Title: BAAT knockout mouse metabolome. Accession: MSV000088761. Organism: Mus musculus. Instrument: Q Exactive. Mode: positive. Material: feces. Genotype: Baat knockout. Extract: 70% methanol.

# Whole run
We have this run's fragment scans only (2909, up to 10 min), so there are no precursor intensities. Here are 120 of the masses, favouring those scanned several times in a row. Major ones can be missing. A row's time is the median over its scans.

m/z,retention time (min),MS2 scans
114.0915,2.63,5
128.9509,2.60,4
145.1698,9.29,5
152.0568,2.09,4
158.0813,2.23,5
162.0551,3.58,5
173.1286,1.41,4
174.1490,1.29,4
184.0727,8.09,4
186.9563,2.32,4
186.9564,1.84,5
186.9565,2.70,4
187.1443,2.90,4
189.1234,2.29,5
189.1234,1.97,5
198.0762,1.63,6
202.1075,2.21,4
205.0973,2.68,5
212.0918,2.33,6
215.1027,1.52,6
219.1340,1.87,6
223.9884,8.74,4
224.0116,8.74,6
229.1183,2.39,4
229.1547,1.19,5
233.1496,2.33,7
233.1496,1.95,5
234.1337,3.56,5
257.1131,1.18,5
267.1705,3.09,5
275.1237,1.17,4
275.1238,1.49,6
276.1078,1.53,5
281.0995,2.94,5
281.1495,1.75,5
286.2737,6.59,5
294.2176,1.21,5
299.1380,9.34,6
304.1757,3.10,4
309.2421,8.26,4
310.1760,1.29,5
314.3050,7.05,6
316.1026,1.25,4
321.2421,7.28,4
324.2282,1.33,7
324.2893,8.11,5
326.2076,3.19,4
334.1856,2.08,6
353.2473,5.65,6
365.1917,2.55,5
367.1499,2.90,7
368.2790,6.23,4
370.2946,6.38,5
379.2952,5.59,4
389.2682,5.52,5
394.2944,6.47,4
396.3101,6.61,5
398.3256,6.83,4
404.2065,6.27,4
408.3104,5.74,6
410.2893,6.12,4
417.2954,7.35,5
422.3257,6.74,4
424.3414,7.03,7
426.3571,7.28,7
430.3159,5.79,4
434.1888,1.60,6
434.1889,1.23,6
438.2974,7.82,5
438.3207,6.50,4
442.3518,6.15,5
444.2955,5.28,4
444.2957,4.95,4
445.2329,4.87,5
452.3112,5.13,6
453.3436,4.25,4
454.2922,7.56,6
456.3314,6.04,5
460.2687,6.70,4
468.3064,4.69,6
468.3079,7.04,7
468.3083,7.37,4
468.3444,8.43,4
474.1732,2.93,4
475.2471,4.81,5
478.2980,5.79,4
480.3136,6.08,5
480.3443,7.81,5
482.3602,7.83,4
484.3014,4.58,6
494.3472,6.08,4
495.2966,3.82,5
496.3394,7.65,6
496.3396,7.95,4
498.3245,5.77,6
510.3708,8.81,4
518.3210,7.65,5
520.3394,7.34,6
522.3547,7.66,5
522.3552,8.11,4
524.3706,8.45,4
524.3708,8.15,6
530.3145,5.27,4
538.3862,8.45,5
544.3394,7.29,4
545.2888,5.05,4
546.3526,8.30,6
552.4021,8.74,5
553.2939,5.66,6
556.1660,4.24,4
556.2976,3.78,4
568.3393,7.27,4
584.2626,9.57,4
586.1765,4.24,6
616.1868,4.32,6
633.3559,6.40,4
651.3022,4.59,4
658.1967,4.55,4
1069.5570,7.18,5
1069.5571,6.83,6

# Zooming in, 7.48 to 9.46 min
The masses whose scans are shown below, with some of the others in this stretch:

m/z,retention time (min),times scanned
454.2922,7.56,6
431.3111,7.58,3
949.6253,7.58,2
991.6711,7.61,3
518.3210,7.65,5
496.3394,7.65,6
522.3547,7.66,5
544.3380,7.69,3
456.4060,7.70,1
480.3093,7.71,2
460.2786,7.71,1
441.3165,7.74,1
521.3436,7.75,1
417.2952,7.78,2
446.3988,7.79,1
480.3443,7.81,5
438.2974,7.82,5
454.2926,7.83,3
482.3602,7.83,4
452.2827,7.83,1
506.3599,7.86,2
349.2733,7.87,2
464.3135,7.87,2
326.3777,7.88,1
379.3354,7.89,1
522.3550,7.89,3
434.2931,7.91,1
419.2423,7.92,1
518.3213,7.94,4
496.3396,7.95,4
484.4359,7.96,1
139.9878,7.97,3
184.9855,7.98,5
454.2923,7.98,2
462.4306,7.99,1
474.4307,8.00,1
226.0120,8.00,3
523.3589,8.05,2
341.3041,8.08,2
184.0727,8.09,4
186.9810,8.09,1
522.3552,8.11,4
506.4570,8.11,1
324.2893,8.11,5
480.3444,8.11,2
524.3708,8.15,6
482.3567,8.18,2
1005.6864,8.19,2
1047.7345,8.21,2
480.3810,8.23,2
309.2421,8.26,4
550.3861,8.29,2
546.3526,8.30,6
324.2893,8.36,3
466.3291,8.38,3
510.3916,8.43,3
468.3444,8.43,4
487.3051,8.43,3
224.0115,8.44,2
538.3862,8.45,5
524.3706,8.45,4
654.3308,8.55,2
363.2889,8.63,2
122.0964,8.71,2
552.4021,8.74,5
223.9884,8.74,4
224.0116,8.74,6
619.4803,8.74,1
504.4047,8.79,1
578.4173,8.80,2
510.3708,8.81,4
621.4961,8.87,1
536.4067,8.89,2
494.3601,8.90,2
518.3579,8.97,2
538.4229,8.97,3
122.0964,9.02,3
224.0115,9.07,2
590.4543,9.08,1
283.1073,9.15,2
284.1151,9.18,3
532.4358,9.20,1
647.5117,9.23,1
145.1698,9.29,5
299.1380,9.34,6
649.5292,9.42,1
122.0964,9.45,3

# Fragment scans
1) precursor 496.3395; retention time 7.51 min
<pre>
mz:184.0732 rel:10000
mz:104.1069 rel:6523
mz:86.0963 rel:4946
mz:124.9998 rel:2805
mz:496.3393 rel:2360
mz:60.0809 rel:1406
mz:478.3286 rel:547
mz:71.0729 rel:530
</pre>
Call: Level 3: LPC 16:0 | C24H50NO7P | [M+H]+.
Peaks: m/z 496.3393 C24H51NO7P+ precursor | m/z 478.3286 C24H49NO6P+ loss of H2O | m/z 184.0732 C5H15NO4P+ | m/z 124.9998 C2H6O4P+ | m/z 104.1069 C5H14NO+ | m/z 86.0963 C5H12N+ | m/z 60.0809 C3H10N+

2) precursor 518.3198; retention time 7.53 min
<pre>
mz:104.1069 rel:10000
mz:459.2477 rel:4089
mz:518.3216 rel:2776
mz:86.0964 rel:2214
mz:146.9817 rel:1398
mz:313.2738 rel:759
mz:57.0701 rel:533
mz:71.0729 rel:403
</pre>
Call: Comes out with scan 1, and the two masses fit one molecule, C24H50NO7P, as [M+H]+ there and [M+Na]+ here. Lipid LPC 16:0 (C24H50NO7P, [M+Na]+), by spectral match. (lysophosphatidylcholine).
Peaks: m/z 518.3216 C24H50NNaO7P+ precursor | m/z 459.2477 C21H41NaO7P+ loss of C3H9N | m/z 313.2738 C19H37O3+ | m/z 146.9817 C2H5NaO4P+ | m/z 104.1069 C5H14NO+ | m/z 86.0964 C5H12N+ | m/z 57.0701 C4H9+

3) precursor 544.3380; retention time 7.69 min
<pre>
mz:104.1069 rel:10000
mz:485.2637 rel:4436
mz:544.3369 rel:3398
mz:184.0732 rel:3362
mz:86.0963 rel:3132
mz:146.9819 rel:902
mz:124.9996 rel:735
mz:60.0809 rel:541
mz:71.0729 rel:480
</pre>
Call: Ion C26H52NNaO7P+, likely [M+Na]+ of C26H52NO7P; structure open. Class: Glycerophospholipids.
Peaks: m/z 544.3369 C26H52NNaO7P+ precursor | m/z 485.2637 C23H43NaO7P+ loss of C3H9N | m/z 146.9819 C2H5NaO4P+ | m/z 104.1069 C5H14NO+ | m/z 86.0963 C5H12N+ | m/z 60.0809 C3H10N+

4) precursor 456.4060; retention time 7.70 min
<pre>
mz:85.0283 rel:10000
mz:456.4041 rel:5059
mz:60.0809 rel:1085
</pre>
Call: CAR 20:0, C27H53NO4, [M+H]+; acylcarnitine by its class-specific fragments. Branching and the place of the chain on the backbone are not determined.
Peaks: m/z 456.4041 C27H54NO4+ precursor | m/z 85.0283 C4H5O2+ | m/z 60.0809 C3H10N+

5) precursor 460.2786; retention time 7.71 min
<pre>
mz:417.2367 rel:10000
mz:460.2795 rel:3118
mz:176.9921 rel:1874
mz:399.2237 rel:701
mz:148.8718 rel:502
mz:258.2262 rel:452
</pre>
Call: Likely the lipid LPE O-16:1 (C21H44NO6P, [M+Na]+).
Peaks: m/z 460.2795 C21H44NNaO6P+ precursor | m/z 417.2367 C19H39NaO6P+ loss of C2H5N | m/z 176.9921 C3H7NaO5P+

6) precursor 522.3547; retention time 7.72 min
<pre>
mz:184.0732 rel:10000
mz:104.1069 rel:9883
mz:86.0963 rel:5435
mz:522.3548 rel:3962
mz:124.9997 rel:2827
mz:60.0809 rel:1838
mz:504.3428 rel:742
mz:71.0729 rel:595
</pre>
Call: Comes out with scan 3, and together they fit one molecule, C26H52NO7P, as [M+Na]+ there and [M+H]+ here. Fragments are those of a lysophosphatidylcholine. Mass fits LPC 18:1, C26H52NO7P, as [M+H]+.
Peaks: m/z 522.3548 C26H53NO7P+ precursor | m/z 504.3428 C26H51NO6P+ loss of H2O | m/z 184.0732 C5H15NO4P+ | m/z 124.9997 C2H6O4P+ | m/z 104.1069 C5H14NO+ | m/z 86.0963 C5H12N+ | m/z 60.0809 C3H10N+

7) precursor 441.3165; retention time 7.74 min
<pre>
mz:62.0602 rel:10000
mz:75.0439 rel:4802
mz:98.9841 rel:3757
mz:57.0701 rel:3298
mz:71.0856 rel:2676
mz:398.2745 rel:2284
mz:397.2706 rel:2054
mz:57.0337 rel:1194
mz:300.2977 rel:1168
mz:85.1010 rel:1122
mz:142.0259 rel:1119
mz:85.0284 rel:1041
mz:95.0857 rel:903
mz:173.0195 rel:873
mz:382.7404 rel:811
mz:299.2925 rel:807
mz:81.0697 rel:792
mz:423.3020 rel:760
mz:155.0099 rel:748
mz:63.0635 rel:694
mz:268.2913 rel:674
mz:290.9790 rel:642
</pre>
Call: Losses from the precursor: C2H8NO4P to 300.2977. By mass alone: 95.0857 C7H11+, 85.1010 C6H13+, 85.0284 C4H5O2+, 81.0697 C6H9+, 75.0439 C3H7O2+, 71.0856 C5H11+, 62.0602 C2H8NO+, 57.0701 C4H9+, 57.0337 C3H5O+. No confident formula. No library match.

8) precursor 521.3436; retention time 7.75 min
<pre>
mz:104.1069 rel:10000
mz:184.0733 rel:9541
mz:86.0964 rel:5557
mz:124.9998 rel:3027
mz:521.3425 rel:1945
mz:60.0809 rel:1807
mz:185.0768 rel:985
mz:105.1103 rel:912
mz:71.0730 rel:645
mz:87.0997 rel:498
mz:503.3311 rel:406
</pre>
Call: Likely the lipid LPC 18:2 (C26H51NO7P, [M]+). The selected precursor is its M+1 isotope peak.

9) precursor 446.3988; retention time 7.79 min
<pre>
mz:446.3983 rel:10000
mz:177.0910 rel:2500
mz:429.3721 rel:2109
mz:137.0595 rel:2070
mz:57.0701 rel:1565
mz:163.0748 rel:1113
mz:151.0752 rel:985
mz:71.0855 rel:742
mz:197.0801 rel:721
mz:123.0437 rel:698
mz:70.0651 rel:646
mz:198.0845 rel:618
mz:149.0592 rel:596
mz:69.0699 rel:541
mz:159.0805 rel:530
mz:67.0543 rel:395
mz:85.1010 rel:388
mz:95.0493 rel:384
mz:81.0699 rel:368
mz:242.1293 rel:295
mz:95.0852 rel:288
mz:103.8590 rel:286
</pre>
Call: Ion formula C29H52NO2+; adduct and structure open.
Peaks: m/z 446.3983 C29H52NO2+ precursor | m/z 429.3721 C29H49O2+ loss of NH3 | m/z 177.0910 C11H13O2+ | m/z 163.0748 C10H11O2+ | m/z 159.0805 C11H11O+ | m/z 151.0752 C9H11O2+ | m/z 149.0592 C9H9O2+ | m/z 137.0595 C8H9O2+ | m/z 123.0437 C7H7O2+ | m/z 95.0852 C7H11+ | m/z 95.0493 C6H7O+ | m/z 85.1010 C6H13+ | m/z 81.0699 C6H9+ | m/z 71.0855 C5H11+ | m/z 70.0651 C4H8N+ | m/z 69.0699 C5H9+ | m/z 67.0543 C5H7+ | m/z 57.0701 C4H9+

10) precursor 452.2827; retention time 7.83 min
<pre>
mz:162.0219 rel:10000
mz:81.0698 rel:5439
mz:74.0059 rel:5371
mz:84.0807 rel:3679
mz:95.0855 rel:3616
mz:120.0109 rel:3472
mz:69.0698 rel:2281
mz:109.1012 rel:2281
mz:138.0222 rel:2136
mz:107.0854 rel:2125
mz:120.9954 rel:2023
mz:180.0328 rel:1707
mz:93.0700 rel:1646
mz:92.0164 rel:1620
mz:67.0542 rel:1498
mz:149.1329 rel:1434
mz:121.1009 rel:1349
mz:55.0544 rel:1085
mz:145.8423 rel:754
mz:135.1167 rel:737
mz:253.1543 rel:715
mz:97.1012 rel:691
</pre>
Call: [M+H]+ of C25H41NO4S; best candidate, uncertain: CC(=O)NC(CS(=O)CC=C(C)CCC=C(C)CCC=C(C)CCC=C(C)C)C(=O)O.
Structure candidates for C25H41NO4S [M+H]+, most likely first: CC(=O)NC(CS(=O)CC=C(C)CCC=C(C)CCC=C(C)CCC=C(C)C)C(=O)O, p=0.52 | other, p=0.48
Peaks: m/z 180.0328 C5H10NO4S+ | m/z 162.0219 C5H8NO3S+ | m/z 149.1329 C11H17+ | m/z 138.0222 C3H8NO3S+ | m/z 135.1167 C10H15+ | m/z 121.1009 C9H13+ | m/z 120.9954 C3H5O3S+ | m/z 120.0109 C3H6NO2S+ | m/z 109.1012 C8H13+ | m/z 107.0854 C8H11+ | m/z 97.1012 C7H13+ | m/z 95.0855 C7H11+ | m/z 93.0700 C7H9+ | m/z 92.0164 C2H6NOS+ | m/z 84.0807 C5H10N+ | m/z 81.0698 C6H9+ | m/z 74.0059 C2H4NS+ | m/z 69.0698 C5H9+ | m/z 67.0542 C5H7+ | m/z 55.0544 C4H7+

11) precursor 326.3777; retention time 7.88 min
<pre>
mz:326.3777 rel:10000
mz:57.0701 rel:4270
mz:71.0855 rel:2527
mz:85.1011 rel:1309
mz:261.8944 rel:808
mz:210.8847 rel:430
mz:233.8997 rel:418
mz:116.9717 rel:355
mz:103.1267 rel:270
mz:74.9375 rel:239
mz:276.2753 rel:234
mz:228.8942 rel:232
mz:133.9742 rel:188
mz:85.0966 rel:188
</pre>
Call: Ion formula probably C22H48N+. Class: Organonitrogen compounds.
Peaks: m/z 326.3777 C22H48N+ precursor | m/z 85.1011 C6H13+ | m/z 71.0855 C5H11+ | m/z 57.0701 C4H9+

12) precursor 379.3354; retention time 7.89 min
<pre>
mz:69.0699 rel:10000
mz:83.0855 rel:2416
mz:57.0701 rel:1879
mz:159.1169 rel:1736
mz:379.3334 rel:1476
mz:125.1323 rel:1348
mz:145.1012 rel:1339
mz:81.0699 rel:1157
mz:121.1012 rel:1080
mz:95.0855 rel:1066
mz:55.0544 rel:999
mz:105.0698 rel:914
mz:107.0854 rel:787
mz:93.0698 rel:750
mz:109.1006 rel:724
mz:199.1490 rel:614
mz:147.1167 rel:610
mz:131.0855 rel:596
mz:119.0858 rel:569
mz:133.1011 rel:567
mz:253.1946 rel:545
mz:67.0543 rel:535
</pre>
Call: Ion formula C28H43+; adduct and structure open. Class: Steroids and steroid derivatives.
Structure candidates, most likely first: Ergosterol, CC(C)C(C)C=CC(C)C1CCC2C3=CC=C4CC(O)CCC4(C)C3CCC21C as [M+H-H2O]+, p=0.26 | CC(C)C(C)C=CC(C)C1CCC2C3C(O)C=C4CC(O)CCC4(C)C3CCC12C as [M+H-2H2O]+, p=0.08 | CC1=C(C=CC2=CCCC3(C)C2CCC3C(C)C=CC(C)C(C)C)CC(O)CC1 as [M+H-H2O]+, p=0.04 | ergosta-7,22-diene-3beta,6beta-diol, CC(C)C(C)C=CC(C)C1CCC2C3=CC(O)C4CC(O)CCC4(C)C3CCC21C as [M+H-2H2O]+, p=0.03 | other, p=0.59
Peaks: m/z 379.3334 C28H43+ precursor | m/z 253.1946 C19H25+ | m/z 159.1169 C12H15+ | m/z 147.1167 C11H15+ | m/z 145.1012 C11H13+ | m/z 133.1011 C10H13+ | m/z 131.0855 C10H11+ | m/z 125.1323 C9H17+ | m/z 121.1012 C9H13+ | m/z 119.0858 C9H11+ | m/z 109.1006 C8H13+ | m/z 107.0854 C8H11+ | m/z 105.0698 C8H9+ | m/z 95.0855 C7H11+ | m/z 93.0698 C7H9+ | m/z 83.0855 C6H11+ | m/z 81.0699 C6H9+ | m/z 69.0699 C5H9+ | m/z 67.0543 C5H7+ | m/z 57.0701 C4H9+ | m/z 55.0544 C4H7+

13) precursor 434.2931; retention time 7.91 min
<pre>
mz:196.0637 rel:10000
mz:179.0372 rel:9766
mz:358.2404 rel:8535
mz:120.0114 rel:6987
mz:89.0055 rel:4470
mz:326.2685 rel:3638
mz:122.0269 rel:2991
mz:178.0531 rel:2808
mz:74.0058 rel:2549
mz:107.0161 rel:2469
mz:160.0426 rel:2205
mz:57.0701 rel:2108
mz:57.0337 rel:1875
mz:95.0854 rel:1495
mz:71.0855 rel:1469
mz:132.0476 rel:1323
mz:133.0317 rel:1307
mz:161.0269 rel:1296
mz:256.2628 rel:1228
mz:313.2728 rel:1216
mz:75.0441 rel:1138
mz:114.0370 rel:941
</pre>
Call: Tentatively CCCCCCCCCCCCCCCC(=O)NC(CSCC(O)CO)C(=O)O or a related isomer (C22H43NO5S, [M+H]+). Class: Carboxylic acids and derivatives.
Peaks: m/z 358.2404 C19H36NO3S+ loss of C3H8O2 | m/z 326.2685 C19H36NO3+ | m/z 313.2728 C19H37O3+ | m/z 256.2628 C16H34NO+ | m/z 196.0637 C6H14NO4S+ | m/z 179.0372 C6H11O4S+ | m/z 178.0531 C6H12NO3S+ | m/z 161.0269 C6H9O3S+ | m/z 160.0426 C6H10NO2S+ | m/z 133.0317 C5H9O2S+ | m/z 132.0476 C5H10NOS+ | m/z 122.0269 C3H8NO2S+ | m/z 120.0114 C3H6NO2S+ | m/z 114.0370 C5H8NS+ | m/z 107.0161 C3H7O2S+ | m/z 95.0854 C7H11+ | m/z 89.0055 C3H5OS+ | m/z 75.0441 C3H7O2+ | m/z 74.0058 C2H4NS+ | m/z 71.0855 C5H11+ | m/z 57.0701 C4H9+ | m/z 57.0337 C3H5O+

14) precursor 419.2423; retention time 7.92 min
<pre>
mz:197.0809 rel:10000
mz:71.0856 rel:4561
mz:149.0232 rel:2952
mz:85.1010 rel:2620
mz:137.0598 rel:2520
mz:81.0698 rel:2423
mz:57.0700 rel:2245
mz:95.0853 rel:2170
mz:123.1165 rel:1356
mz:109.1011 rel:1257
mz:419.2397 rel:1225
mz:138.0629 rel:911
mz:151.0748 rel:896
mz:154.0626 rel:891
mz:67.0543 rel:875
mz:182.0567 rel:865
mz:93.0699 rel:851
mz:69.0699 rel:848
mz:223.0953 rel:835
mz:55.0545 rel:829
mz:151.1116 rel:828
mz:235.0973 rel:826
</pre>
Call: Ion formula probably C24H35O6+.
Peaks: m/z 419.2397 C24H35O6+ precursor | m/z 235.0973 C13H15O4+ | m/z 197.0809 C10H13O4+ | m/z 151.1116 C10H15O+ | m/z 151.0748 C9H11O2+ | m/z 149.0232 C8H5O3+ | m/z 137.0598 C8H9O2+ | m/z 123.1165 C9H15+ | m/z 109.1011 C8H13+ | m/z 95.0853 C7H11+ | m/z 93.0699 C7H9+ | m/z 85.1010 C6H13+ | m/z 81.0698 C6H9+ | m/z 71.0856 C5H11+ | m/z 69.0699 C5H9+ | m/z 67.0543 C5H7+ | m/z 57.0700 C4H9+ | m/z 55.0545 C4H7+

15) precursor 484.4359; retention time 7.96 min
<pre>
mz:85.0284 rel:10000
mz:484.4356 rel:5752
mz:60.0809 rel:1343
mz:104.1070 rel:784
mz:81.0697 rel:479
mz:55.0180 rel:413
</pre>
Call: Lipid: CAR 22:0 (C29H57NO4, [M+H]+).
Peaks: m/z 484.4356 C29H58NO4+ precursor | m/z 104.1070 C5H14NO+ | m/z 85.0284 C4H5O2+ | m/z 81.0697 C6H9+ | m/z 60.0809 C3H10N+ | m/z 55.0180 C3H3O+

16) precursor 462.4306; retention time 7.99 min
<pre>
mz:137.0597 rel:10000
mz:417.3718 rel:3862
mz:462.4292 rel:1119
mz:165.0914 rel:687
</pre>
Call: Ion formula probably C30H56NO2+.
Peaks: m/z 462.4292 C30H56NO2+ precursor | m/z 417.3718 C28H49O2+ loss of C2H7N | m/z 165.0914 C10H13O2+ | m/z 137.0597 C8H9O2+

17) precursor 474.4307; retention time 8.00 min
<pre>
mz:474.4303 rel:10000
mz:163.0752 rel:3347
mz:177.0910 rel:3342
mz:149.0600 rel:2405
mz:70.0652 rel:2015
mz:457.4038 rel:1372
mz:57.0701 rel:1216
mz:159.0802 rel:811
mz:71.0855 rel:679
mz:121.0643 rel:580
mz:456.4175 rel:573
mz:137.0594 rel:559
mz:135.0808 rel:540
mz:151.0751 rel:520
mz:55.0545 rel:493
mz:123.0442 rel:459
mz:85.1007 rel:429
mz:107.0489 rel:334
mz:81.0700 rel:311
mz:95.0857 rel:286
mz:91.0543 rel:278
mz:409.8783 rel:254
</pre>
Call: Ion formula probably C31H56NO2+.
Peaks: m/z 474.4303 C31H56NO2+ precursor | m/z 457.4038 C31H53O2+ loss of NH3 | m/z 177.0910 C11H13O2+ | m/z 163.0752 C10H11O2+ | m/z 159.0802 C11H11O+ | m/z 151.0751 C9H11O2+ | m/z 149.0600 C9H9O2+ | m/z 137.0594 C8H9O2+ | m/z 135.0808 C9H11O+ | m/z 123.0442 C7H7O2+ | m/z 121.0643 C8H9O+ | m/z 107.0489 C7H7O+ | m/z 95.0857 C7H11+ | m/z 91.0543 C7H7+ | m/z 85.1007 C6H13+ | m/z 81.0700 C6H9+ | m/z 71.0855 C5H11+ | m/z 70.0652 C4H8N+ | m/z 57.0701 C4H9+ | m/z 55.0545 C4H7+

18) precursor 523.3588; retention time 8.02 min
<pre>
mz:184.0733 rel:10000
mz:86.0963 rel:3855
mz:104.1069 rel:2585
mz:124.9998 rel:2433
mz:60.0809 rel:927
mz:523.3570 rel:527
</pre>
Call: Ion formula C26H53NO7P+; adduct and structure open. Class: Glycerophospholipids. The selected precursor is its M+1 isotope peak.

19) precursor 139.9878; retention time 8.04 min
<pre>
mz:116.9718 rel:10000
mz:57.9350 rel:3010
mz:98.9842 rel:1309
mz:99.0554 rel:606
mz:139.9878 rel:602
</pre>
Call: Likely inorganic or metal-containing ion.

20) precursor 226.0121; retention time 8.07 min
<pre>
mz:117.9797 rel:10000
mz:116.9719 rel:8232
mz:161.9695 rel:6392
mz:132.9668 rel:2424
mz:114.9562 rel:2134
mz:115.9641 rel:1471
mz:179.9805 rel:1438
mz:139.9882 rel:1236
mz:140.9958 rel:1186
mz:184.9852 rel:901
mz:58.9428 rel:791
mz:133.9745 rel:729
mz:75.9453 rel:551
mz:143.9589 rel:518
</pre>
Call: Likely inorganic or metal-containing ion.

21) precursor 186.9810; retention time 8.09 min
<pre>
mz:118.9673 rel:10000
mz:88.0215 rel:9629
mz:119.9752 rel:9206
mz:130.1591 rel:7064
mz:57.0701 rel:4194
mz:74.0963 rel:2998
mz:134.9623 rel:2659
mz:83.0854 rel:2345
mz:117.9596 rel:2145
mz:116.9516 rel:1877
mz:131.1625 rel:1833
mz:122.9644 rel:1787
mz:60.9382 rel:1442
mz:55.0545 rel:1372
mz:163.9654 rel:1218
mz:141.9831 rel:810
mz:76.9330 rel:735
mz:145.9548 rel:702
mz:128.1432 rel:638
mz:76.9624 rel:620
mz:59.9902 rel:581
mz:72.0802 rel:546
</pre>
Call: Likely inorganic or metal-containing ion.

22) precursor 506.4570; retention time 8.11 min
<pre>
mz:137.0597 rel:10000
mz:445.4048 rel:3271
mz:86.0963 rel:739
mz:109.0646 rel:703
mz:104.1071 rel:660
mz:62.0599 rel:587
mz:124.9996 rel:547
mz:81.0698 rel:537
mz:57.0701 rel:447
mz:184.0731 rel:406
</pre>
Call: Tentative formulas, best first: C32H60NO3+ 0.87. If C32H60NO3+: peaks explained: 445.4048 C30H53O2+, 137.0597 C8H9O2+, 109.0646 C7H9O+, 104.1071 C5H14NO+, 86.0963 C5H12N+, 81.0698 C6H9+, 62.0599 C2H8NO+, 57.0701 C4H9+. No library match.

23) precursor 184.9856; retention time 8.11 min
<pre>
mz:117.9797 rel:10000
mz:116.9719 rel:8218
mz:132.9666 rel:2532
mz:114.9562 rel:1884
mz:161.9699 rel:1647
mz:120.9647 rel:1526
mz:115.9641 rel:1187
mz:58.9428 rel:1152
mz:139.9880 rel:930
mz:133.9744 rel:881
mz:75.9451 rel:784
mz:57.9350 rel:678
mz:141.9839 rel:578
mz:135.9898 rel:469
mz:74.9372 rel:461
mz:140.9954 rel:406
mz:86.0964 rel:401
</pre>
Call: Likely inorganic or metal-containing ion.

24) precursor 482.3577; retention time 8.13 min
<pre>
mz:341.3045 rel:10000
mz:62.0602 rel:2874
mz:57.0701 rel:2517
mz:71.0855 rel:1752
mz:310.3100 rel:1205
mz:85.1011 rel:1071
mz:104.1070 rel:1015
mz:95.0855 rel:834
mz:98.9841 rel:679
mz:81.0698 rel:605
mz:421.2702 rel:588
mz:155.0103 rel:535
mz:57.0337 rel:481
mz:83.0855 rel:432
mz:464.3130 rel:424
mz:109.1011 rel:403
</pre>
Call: By mass alone: 104.1070 C5H14NO+, 95.0855 C7H11+, 85.1011 C6H13+, 81.0698 C6H9+, 71.0855 C5H11+, 62.0602 C2H8NO+, 57.0701 C4H9+. Tentative formulas, best first: C26H48N3O5+ 0.28. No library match.

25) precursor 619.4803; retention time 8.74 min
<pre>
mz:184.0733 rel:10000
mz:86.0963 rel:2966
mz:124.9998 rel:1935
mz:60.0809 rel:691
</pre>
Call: Fragments are those of a sphingomyelin. Mass fits SM 28:1;O2, C33H67N2O6P, as [M+H]+.
Peaks: m/z 184.0733 C5H15NO4P+ | m/z 124.9998 C2H6O4P+ | m/z 86.0963 C5H12N+ | m/z 60.0809 C3H10N+

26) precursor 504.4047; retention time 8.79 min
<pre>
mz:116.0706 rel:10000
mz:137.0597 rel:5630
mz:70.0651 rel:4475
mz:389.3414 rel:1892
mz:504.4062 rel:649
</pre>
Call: Level 4: C31H53NO4 | [M+H]+.
Peaks: m/z 504.4062 C31H54NO4+ precursor | m/z 389.3414 C26H45O2+ | m/z 137.0597 C8H9O2+ | m/z 116.0706 C5H10NO2+ | m/z 70.0651 C4H8N+

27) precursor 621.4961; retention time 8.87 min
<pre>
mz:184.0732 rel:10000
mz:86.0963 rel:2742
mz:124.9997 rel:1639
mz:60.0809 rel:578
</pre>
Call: Level 3: SM 28:0;O2 | C33H69N2O6P | [M+H]+.
Peaks: m/z 184.0732 C5H15NO4P+ | m/z 124.9997 C2H6O4P+ | m/z 86.0963 C5H12N+ | m/z 60.0809 C3H10N+

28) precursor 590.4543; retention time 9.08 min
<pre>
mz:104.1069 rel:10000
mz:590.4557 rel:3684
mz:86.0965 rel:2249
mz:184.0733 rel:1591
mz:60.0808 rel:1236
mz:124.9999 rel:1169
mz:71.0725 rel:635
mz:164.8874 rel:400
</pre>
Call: Ion formula C32H65NO6P+; adduct and structure open. Class: Glycerophospholipids.
Peaks: m/z 590.4557 C32H65NO6P+ precursor | m/z 184.0733 C5H15NO4P+ | m/z 124.9999 C2H6O4P+ | m/z 104.1069 C5H14NO+ | m/z 86.0965 C5H12N+ | m/z 60.0808 C3H10N+

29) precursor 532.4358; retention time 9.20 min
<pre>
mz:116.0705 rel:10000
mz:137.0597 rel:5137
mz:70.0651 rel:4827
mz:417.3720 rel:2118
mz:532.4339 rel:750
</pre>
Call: Ion formula probably C33H58NO4+.
Peaks: m/z 532.4339 C33H58NO4+ precursor | m/z 417.3720 C28H49O2+ | m/z 137.0597 C8H9O2+ | m/z 116.0705 C5H10NO2+ | m/z 70.0651 C4H8N+

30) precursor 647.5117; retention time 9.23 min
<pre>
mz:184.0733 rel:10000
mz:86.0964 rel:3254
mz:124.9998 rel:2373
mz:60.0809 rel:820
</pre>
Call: sphingomyelin; SM 30:1;O2; C35H71N2O6P; [M+H]+.
Peaks: m/z 184.0733 C5H15NO4P+ | m/z 124.9998 C2H6O4P+ | m/z 86.0964 C5H12N+ | m/z 60.0809 C3H10N+

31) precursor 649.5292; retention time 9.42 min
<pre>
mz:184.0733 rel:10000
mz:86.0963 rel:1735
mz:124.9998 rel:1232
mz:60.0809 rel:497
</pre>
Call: Level 3: SM 30:0;O2 | C35H73N2O6P | [M+H]+. Sum composition; the individual chains are not resolved.
Peaks: m/z 184.0733 C5H15NO4P+ | m/z 124.9998 C2H6O4P+ | m/z 86.0963 C5H12N+ | m/z 60.0809 C3H10N+

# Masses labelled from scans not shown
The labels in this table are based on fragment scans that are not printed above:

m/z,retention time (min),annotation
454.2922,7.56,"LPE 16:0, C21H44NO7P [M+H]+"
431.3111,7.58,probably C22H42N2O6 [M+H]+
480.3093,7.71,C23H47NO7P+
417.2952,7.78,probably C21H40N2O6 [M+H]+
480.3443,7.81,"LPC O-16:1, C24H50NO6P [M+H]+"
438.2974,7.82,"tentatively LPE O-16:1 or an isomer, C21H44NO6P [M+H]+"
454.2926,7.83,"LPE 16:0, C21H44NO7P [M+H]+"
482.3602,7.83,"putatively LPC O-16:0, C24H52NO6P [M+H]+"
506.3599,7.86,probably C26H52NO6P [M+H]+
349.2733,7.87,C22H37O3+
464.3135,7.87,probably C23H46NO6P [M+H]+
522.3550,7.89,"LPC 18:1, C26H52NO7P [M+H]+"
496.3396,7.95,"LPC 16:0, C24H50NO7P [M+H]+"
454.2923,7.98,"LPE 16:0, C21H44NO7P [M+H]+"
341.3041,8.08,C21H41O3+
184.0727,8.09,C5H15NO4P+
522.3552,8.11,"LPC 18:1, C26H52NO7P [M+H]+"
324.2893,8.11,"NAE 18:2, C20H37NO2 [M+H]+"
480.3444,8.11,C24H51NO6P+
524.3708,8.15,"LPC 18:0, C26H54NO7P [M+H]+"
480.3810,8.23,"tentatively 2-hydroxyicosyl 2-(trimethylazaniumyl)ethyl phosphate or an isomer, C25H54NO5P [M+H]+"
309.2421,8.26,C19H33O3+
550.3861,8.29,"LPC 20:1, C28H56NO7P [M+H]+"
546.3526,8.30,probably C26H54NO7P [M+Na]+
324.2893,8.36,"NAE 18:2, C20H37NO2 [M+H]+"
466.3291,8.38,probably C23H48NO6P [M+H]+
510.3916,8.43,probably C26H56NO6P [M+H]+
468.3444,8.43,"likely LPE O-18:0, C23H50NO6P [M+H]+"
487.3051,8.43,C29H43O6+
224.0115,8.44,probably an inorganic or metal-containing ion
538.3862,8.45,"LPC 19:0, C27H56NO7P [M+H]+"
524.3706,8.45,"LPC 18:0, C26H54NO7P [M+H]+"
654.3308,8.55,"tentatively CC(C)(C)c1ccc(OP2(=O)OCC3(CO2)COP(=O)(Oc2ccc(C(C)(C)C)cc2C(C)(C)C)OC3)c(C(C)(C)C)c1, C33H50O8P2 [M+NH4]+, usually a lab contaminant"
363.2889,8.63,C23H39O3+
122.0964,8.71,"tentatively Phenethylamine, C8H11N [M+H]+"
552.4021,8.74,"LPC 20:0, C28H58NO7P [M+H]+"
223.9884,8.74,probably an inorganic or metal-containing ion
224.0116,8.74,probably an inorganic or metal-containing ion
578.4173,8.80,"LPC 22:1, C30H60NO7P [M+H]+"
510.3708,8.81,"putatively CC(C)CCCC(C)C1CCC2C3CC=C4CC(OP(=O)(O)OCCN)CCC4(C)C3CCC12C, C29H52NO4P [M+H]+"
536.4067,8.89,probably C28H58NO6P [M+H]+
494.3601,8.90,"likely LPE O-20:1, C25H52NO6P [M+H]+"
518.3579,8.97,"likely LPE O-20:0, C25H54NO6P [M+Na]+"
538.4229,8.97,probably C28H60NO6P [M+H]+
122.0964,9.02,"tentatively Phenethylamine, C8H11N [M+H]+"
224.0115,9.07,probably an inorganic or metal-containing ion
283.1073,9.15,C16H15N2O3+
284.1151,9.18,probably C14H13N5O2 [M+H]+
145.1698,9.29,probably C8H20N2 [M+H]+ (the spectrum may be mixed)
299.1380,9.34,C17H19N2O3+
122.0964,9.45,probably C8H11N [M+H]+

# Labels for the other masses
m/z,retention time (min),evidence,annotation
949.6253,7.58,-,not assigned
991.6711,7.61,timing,probably [2M+H]+ of the molecule that gives 496.3394 (LPC 16:0)
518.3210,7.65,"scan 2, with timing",probably [M+Na]+ of the molecule that gives 496.3394 (LPC 16:0)
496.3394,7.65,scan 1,"LPC 16:0, C24H50NO7P [M+H]+"
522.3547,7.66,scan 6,"LPC 18:1, C26H52NO7P [M+H]+"
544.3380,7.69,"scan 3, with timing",probably [M+Na]+ of the molecule that gives 522.3547 (LPC 18:1)
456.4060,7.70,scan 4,"CAR 20:0, C27H53NO4 [M+H]+"
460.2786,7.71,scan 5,"likely LPE O-16:1, C21H44NO6P [M+Na]+"
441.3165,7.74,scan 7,not assigned
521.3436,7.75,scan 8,perhaps an isotope peak of C26H51NO7P+
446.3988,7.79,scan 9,C29H52NO2+
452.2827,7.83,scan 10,"tentatively CC(=O)NC(CS(=O)CC=C(C)CCC=C(C)CCC=C(C)CCC=C(C)C)C(=O)O, C25H41NO4S [M+H]+"
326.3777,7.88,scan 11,tentatively C22H48N+
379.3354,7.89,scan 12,C28H43+
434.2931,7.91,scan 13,"tentatively CCCCCCCCCCCCCCCC(=O)NC(CSCC(O)CO)C(=O)O or an isomer, C22H43NO5S [M+H]+"
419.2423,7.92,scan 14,tentatively C24H35O6+
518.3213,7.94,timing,probably [M+Na]+ of the molecule that gives 496.3396 (LPC 16:0)
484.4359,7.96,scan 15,"CAR 22:0, C29H57NO4 [M+H]+"
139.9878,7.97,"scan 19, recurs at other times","probably an inorganic or metal-containing ion (perhaps background, or a peak's tail)"
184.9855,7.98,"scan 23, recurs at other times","probably an inorganic or metal-containing ion (perhaps background, or a peak's tail)"
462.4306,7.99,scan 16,tentatively C30H56NO2+
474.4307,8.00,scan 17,tentatively C31H56NO2+
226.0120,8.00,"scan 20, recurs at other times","probably an inorganic or metal-containing ion (perhaps background, or a peak's tail)"
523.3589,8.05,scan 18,perhaps an isotope peak of C26H53NO7P+
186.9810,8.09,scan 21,probably an inorganic or metal-containing ion
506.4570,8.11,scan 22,not assigned
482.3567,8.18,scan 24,not assigned
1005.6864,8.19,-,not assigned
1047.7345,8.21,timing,probably [2M+H]+ of the molecule that gives 524.3708 (LPC 18:0)
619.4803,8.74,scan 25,"SM 28:1;O2, C33H67N2O6P [M+H]+"
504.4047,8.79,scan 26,probably C31H53NO4 [M+H]+
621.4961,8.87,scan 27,"SM 28:0;O2, C33H69N2O6P [M+H]+"
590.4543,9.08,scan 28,C32H65NO6P+
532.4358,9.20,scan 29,tentatively C33H58NO4+
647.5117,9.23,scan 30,"SM 30:1;O2, C35H71N2O6P [M+H]+"
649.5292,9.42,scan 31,"SM 30:0;O2, C35H73N2O6P [M+H]+"

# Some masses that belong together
- At 7.65 min, 3 masses probably come from one molecule, LPC 16:0 (C24H50NO7P): 496.3394 [M+H]+, 518.3210 [M+Na]+ and 991.6711 [2M+H]+.
- At 7.66 min, 2 masses probably come from one molecule, LPC 18:1 (C26H52NO7P): 522.3547 [M+H]+ and 544.3380 [M+Na]+.
- At 7.95 min, 2 masses probably come from one molecule, LPC 16:0 (C24H50NO7P): 496.3396 [M+H]+ and 518.3213 [M+Na]+.
- At 8.15 min, 2 masses probably come from one molecule, LPC 18:0 (C26H54NO7P): 524.3708 [M+H]+ and 1047.7345 [2M+H]+.